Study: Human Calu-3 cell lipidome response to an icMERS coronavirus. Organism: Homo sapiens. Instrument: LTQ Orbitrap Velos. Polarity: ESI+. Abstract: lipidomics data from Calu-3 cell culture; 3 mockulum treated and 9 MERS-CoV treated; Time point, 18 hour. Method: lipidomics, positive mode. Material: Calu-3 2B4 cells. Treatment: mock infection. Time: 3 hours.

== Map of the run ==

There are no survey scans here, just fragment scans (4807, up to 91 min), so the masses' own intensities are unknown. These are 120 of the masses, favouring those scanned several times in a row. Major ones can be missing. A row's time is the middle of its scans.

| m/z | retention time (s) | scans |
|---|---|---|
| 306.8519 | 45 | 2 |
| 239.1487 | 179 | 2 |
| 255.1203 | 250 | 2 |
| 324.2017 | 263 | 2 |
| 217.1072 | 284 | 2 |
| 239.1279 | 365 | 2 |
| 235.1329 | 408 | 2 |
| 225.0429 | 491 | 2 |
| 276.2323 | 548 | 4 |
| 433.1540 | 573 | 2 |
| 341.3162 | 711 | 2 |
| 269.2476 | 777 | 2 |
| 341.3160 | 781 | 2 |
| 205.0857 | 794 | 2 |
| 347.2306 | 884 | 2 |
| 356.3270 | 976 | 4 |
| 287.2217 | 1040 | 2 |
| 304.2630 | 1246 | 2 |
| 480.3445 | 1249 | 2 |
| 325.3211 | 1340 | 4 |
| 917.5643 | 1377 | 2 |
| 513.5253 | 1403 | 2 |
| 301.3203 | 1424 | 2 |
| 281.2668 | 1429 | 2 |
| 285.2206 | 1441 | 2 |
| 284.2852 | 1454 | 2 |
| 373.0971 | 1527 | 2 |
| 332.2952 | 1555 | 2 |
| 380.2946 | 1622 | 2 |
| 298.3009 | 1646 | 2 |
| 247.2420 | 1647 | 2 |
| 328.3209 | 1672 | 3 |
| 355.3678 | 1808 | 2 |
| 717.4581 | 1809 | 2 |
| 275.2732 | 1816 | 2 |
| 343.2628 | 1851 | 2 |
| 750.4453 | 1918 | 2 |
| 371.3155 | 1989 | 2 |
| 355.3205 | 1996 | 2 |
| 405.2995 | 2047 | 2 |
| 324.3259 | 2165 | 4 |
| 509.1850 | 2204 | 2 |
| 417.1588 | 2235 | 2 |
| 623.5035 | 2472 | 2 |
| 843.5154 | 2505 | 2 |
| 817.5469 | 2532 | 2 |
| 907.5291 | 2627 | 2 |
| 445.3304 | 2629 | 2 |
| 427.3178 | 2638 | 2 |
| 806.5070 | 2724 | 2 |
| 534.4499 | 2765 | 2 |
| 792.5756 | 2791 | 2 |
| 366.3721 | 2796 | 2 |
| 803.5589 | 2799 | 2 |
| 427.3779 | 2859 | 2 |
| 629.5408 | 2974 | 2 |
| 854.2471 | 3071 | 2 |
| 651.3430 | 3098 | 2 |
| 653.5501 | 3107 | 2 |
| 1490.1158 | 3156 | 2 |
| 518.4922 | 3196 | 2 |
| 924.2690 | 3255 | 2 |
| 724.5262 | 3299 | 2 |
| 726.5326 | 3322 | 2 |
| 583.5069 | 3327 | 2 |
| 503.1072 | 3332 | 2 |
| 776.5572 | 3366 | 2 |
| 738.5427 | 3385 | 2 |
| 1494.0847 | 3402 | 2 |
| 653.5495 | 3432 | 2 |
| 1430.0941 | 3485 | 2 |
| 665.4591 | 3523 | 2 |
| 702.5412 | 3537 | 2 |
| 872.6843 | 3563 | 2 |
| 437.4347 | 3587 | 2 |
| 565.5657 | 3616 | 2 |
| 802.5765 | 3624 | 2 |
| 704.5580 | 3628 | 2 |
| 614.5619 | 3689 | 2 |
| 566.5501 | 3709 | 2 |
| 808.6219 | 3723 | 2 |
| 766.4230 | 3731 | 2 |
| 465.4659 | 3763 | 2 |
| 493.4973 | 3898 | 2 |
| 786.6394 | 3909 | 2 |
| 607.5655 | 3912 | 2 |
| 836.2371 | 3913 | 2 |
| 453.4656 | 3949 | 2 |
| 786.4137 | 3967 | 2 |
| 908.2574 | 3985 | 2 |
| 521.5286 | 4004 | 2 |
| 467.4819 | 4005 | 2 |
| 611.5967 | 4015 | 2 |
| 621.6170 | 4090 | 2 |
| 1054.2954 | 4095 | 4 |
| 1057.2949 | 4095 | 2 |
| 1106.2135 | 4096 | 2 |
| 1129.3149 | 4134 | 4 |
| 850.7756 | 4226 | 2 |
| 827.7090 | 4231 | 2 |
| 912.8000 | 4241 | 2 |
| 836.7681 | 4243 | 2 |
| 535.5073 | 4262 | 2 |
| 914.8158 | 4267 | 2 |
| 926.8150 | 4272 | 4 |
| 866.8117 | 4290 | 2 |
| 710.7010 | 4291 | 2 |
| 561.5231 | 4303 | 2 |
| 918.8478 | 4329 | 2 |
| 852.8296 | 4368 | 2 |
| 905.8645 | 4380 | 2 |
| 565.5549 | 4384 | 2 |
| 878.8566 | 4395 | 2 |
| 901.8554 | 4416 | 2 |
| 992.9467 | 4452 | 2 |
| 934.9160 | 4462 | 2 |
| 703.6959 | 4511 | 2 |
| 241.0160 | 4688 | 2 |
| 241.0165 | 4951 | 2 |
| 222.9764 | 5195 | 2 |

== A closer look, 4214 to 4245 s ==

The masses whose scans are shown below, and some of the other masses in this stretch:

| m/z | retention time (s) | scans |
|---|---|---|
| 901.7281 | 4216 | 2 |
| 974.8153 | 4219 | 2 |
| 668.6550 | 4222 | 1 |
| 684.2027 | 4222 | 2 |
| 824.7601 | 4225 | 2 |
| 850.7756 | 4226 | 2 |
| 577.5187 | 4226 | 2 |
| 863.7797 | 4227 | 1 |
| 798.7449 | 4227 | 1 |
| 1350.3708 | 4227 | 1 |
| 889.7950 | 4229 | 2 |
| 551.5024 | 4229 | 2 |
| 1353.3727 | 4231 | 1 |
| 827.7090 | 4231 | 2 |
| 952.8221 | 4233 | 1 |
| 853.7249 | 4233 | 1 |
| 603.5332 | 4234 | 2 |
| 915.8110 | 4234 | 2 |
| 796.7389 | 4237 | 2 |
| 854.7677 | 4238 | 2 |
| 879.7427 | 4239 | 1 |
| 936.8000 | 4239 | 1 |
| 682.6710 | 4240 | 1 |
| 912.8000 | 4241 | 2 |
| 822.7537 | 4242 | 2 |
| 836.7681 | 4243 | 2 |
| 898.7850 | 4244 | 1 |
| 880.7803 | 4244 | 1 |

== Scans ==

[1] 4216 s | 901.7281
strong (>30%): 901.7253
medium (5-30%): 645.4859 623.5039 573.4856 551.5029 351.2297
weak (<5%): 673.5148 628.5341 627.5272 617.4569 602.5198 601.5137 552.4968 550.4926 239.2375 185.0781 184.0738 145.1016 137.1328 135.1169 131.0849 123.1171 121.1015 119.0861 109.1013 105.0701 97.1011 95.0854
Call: Best ion formula, uncertain: C57H98NaO6+.
Peaks:
- 95.0854 C7H11+
- 97.1011 C7H13+
- 105.0701 C8H9+
- 109.1013 C8H13+
- 119.0861 C9H11+
- 121.1015 C9H13+
- 135.1169 C10H15+
- 239.2375 C16H31O+
- 351.2297 C22H32NaO2+
- 623.5039 C41H67O4+
- 645.4859 C41H66NaO4+
- 673.5148 C43H70NaO4+
- 901.7253 precursor

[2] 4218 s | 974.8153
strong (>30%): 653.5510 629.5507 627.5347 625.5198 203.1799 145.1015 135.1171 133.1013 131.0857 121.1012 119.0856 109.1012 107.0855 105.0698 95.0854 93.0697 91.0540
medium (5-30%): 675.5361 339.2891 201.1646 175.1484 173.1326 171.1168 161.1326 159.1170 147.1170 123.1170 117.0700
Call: Lipid: TG 60:9 (C63H104O6, [M+NH4]+). Sum composition; the individual chains are not resolved.
Peaks:
- 91.0540 C7H7+
- 93.0697 C7H9+
- 95.0854 C7H11+
- 105.0698 C8H9+
- 107.0855 C8H11+
- 109.1012 C8H13+
- 117.0700 C9H9+
- 119.0856 C9H11+
- 121.1012 C9H13+
- 123.1170 C9H15+
- 131.0857 C10H11+
- 133.1013 C10H13+
- 135.1171 C10H15+
- 145.1015 C11H13+
- 147.1170 C11H15+
- 159.1170 C12H15+
- 161.1326 C12H17+
- 171.1168 C13H15+
- 173.1326 C13H17+
- 175.1484 C13H19+
- 201.1646 C15H21+
- 203.1799 C15H23+
- 339.2891 C21H39O3+
- 625.5198 C41H69O4+
- 627.5347 C41H71O4+
- 629.5507 C41H73O4+
- 653.5510 C43H73O4+
- 675.5361 C45H71O4+

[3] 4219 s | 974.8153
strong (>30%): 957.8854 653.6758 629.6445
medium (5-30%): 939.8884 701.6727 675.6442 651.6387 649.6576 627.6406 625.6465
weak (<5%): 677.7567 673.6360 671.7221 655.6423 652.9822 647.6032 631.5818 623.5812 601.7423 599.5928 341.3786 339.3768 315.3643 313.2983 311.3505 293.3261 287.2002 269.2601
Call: Best ion formula, uncertain: C63H108NO6+.

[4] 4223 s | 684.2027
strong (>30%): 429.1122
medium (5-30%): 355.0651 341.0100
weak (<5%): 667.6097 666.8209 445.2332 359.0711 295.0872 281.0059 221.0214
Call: Likely siloxane background ion. This scan alone may not settle the call. (p = 0.93)

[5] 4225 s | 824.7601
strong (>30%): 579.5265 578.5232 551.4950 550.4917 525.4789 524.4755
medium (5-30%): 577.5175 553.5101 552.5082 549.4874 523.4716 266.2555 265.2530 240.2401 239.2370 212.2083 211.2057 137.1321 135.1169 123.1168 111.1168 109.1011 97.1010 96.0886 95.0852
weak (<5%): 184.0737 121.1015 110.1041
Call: Best ion formula, uncertain: C51H100NO6+. The selected precursor is its M+2 isotope peak.

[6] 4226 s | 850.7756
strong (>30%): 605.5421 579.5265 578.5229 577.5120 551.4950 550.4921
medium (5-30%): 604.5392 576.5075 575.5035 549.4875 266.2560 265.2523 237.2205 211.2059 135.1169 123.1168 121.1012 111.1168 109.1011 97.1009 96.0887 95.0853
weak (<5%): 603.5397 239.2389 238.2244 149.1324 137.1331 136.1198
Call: Best ion formula, uncertain: C53H102NO6+. The selected precursor is its M+2 isotope peak.

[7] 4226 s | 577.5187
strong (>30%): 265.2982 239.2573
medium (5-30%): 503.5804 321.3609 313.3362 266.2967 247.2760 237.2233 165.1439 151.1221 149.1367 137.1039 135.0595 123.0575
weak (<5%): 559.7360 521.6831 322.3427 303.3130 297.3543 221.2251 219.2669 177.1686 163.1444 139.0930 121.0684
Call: Best ion formula, uncertain: C37H69O4+.

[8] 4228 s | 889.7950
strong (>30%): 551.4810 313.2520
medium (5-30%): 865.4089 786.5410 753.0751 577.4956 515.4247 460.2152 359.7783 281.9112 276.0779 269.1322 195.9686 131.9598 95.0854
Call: Best ion formula, uncertain: C55H105N2O6+. Another ion of the same compound would help confirm this.

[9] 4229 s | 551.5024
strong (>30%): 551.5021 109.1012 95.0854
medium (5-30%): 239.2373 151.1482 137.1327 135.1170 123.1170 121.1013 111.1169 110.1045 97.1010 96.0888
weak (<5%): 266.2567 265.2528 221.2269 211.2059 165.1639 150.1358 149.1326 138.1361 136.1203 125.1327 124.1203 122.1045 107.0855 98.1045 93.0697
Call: Best ion formula, uncertain: C35H67O4+. (p = 0.90). Likely class: Glycerolipids. This scan alone may not settle the call.
Peaks:
- 95.0854 C7H11+
- 97.1010 C7H13+
- 107.0855 C8H11+
- 109.1012 C8H13+
- 111.1169 C8H15+
- 121.1013 C9H13+
- 123.1170 C9H15+
- 125.1327 C9H17+
- 135.1170 C10H15+
- 137.1327 C10H17+
- 149.1326 C11H17+
- 151.1482 C11H19+
- 165.1639 C12H21+
- 211.2059 C14H27O+
- 221.2269 C16H29+
- 239.2373 C16H31O+
- 265.2528 C18H33O+
- 551.5021 precursor

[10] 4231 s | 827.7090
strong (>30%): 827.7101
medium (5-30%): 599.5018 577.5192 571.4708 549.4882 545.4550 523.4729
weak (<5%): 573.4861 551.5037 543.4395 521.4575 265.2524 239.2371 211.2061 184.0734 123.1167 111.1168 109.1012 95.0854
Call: Likely formula C51H96O6 ([M+Na]+, ion C51H96NaO6+). (p = 0.98). Likely class: Glycerolipids.
Peaks:
- 95.0854 C7H11+
- 109.1012 C8H13+
- 111.1168 C8H15+
- 123.1167 C9H15+
- 211.2061 C14H27O+
- 239.2371 C16H31O+
- 265.2524 C18H33O+
- 523.4729 C33H63O4+
- 543.4395 C33H60NaO4+
- 549.4882 C35H65O4+
- 551.5037 C35H67O4+
- 571.4708 C35H64NaO4+
- 577.5192 C37H69O4+
- 599.5018 C37H68NaO4+
- 827.7101 precursor

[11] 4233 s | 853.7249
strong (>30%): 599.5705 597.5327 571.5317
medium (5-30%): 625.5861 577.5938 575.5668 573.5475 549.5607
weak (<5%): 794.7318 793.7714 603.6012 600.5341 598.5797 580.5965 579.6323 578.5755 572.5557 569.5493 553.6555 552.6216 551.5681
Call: Ion formula C53H98NaO6+; adduct and structure open. This scan alone may not settle the call.

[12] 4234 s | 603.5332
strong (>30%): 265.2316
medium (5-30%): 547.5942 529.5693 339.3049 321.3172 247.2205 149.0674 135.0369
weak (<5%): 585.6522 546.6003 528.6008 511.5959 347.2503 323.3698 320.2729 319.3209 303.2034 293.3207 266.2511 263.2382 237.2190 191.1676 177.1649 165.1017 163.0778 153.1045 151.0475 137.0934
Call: Ion formula C39H71O4+; adduct and structure open. This scan alone may not settle the call.

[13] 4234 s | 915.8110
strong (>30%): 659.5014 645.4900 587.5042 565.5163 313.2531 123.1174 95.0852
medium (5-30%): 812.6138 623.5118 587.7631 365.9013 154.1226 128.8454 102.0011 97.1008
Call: Low-mass fragments fit 154.1226 C9H16NO+, 123.1174 C9H15+, 97.1008 C7H13+, 95.0852 C7H11+. No confident formula. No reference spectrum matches.

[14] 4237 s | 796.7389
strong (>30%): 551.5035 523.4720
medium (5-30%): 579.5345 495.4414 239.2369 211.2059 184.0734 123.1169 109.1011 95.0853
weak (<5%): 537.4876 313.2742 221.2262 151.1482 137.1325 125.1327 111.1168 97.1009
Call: triacylglycerol; TG 46:0; C49H94O6; [M+NH4]+.
Peaks:
- 95.0853 C7H11+
- 109.1011 C8H13+
- 123.1169 C9H15+
- 211.2059 C14H27O+
- 239.2369 C16H31O+
- 495.4414 C31H59O4+
- 523.4720 C33H63O4+
- 551.5035 C35H67O4+
- 579.5345 C37H71O4+

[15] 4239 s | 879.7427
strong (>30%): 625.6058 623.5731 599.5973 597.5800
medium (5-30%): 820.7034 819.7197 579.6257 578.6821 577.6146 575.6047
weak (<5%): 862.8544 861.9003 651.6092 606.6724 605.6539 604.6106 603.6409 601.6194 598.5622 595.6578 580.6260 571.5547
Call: Best ion formula, uncertain: C57H99O6+.
Peaks:
- 597.5800 C38H77O4+
- 599.5973 C38H79O4+
- 819.7197 C55H95O4+ (C2H4O2 lost)

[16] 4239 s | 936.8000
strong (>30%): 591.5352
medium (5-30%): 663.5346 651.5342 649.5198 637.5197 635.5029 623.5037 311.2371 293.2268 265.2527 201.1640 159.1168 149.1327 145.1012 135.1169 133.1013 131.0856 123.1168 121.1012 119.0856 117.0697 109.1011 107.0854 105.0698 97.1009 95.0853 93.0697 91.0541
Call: triacylglycerol; TG 57:7; C60H102O6; [M+NH4]+.
Peaks:
- 91.0541 C7H7+
- 93.0697 C7H9+
- 95.0853 C7H11+
- 97.1009 C7H13+
- 105.0698 C8H9+
- 107.0854 C8H11+
- 109.1011 C8H13+
- 117.0697 C9H9+
- 119.0856 C9H11+
- 121.1012 C9H13+
- 123.1168 C9H15+
- 131.0856 C10H11+
- 133.1013 C10H13+
- 135.1169 C10H15+
- 145.1012 C11H13+
- 149.1327 C11H17+
- 159.1168 C12H15+
- 201.1640 C15H21+
- 265.2527 C18H33O+
- 293.2268 C22H29+
- 311.2371 C22H31O+
- 591.5352 C38H71O4+
- 623.5037 C41H67O4+
- 635.5029 C42H67O4+
- 637.5197 C42H69O4+
- 649.5198 C43H69O4+
- 651.5342 C43H71O4+
- 663.5346 C44H71O4+

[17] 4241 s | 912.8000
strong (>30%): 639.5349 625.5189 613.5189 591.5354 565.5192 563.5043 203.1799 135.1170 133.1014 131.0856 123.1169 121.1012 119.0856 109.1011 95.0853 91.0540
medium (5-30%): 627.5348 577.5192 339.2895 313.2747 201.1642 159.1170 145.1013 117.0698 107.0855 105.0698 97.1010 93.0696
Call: triacylglycerol; TG 55:5; C58H102O6; [M+NH4]+. Only the total of carbons and double bonds is known.
Peaks:
- 91.0540 C7H7+
- 93.0696 C7H9+
- 95.0853 C7H11+
- 97.1010 C7H13+
- 105.0698 C8H9+
- 107.0855 C8H11+
- 109.1011 C8H13+
- 117.0698 C9H9+
- 119.0856 C9H11+
- 121.1012 C9H13+
- 123.1169 C9H15+
- 131.0856 C10H11+
- 133.1014 C10H13+
- 135.1170 C10H15+
- 145.1013 C11H13+
- 159.1170 C12H15+
- 201.1642 C15H21+
- 203.1799 C15H23+
- 313.2747 C19H37O3+
- 339.2895 C21H39O3+
- 563.5043 C36H67O4+
- 565.5192 C36H69O4+
- 577.5192 C37H69O4+
- 591.5354 C38H71O4+
- 613.5189 C40H69O4+
- 625.5189 C41H69O4+
- 627.5348 C41H71O4+
- 639.5349 C42H71O4+

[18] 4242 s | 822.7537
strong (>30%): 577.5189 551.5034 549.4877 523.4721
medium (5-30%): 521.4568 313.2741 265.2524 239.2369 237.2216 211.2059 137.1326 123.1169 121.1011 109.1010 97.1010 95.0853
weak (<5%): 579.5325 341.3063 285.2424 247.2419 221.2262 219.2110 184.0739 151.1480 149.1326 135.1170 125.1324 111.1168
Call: Level 3: TG 48:1 | C51H96O6 | [M+NH4]+.
Peaks:
- 95.0853 C7H11+
- 97.1010 C7H13+
- 109.1010 C8H13+
- 121.1011 C9H13+
- 123.1169 C9H15+
- 135.1170 C10H15+
- 137.1326 C10H17+
- 211.2059 C14H27O+
- 237.2216 C16H29O+
- 239.2369 C16H31O+
- 265.2524 C18H33O+
- 313.2741 C19H37O3+
- 521.4568 C33H61O4+
- 523.4721 C33H63O4+
- 549.4877 C35H65O4+
- 551.5034 C35H67O4+
- 577.5189 C37H69O4+

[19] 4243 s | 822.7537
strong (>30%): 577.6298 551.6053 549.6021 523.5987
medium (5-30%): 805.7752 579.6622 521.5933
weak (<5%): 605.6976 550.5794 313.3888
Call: Best ion formula, uncertain: C51H100NO6+.

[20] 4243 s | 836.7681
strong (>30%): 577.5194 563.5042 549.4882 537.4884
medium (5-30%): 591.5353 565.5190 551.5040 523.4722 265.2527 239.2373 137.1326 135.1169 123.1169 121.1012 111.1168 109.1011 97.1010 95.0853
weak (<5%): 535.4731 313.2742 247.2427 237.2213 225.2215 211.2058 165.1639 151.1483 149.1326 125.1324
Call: triacylglycerol; TG 49:1; C52H98O6; [M+NH4]+. Sum composition; the individual chains are not resolved.
Peaks:
- 95.0853 C7H11+
- 97.1010 C7H13+
- 109.1011 C8H13+
- 111.1168 C8H15+
- 121.1012 C9H13+
- 123.1169 C9H15+
- 135.1169 C10H15+
- 137.1326 C10H17+
- 239.2373 C16H31O+
- 265.2527 C18H33O+
- 523.4722 C33H63O4+
- 537.4884 C34H65O4+
- 549.4882 C35H65O4+
- 551.5040 C35H67O4+
- 563.5042 C36H67O4+
- 565.5190 C36H69O4+
- 577.5194 C37H69O4+
- 591.5353 C38H71O4+

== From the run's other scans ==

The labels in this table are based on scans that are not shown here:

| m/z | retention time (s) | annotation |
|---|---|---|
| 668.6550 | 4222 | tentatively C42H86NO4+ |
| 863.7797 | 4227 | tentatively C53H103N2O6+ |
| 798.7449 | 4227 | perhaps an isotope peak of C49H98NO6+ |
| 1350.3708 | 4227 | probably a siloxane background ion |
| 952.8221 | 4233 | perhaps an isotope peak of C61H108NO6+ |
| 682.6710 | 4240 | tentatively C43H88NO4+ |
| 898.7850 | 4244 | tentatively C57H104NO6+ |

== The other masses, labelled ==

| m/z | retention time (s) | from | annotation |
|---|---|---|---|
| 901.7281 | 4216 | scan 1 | tentatively C57H98NaO6+ |
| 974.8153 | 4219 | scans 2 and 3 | TG 60:9, C63H104O6 [M+NH4]+ |
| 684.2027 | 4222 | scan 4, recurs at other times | probably a siloxane background ion (perhaps background, or a peak's tail) |
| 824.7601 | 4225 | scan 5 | perhaps an isotope peak of C51H100NO6+ |
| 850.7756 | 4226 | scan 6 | perhaps an isotope peak of C53H102NO6+ |
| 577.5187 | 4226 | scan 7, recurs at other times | tentatively C37H69O4+ (perhaps background, or a peak's tail) |
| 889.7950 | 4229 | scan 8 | tentatively C55H105N2O6+ |
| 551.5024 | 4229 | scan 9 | tentatively C35H67O4+ |
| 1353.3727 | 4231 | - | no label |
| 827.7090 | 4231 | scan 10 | probably C51H96O6 [M+Na]+ |
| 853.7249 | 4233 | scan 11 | probably C53H98NaO6+ |
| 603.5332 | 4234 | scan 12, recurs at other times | probably C39H71O4+ (perhaps background, or a peak's tail) |
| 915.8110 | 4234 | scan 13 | no label |
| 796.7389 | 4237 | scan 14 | TG 46:0, C49H94O6 [M+NH4]+ |
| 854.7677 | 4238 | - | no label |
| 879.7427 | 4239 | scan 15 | tentatively C57H99O6+ |
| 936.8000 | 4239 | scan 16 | TG 57:7, C60H102O6 [M+NH4]+ |
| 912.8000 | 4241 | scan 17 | TG 55:5, C58H102O6 [M+NH4]+ |
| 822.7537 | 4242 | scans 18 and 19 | TG 48:1, C51H96O6 [M+NH4]+ |
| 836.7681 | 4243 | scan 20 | TG 49:1, C52H98O6 [M+NH4]+ |
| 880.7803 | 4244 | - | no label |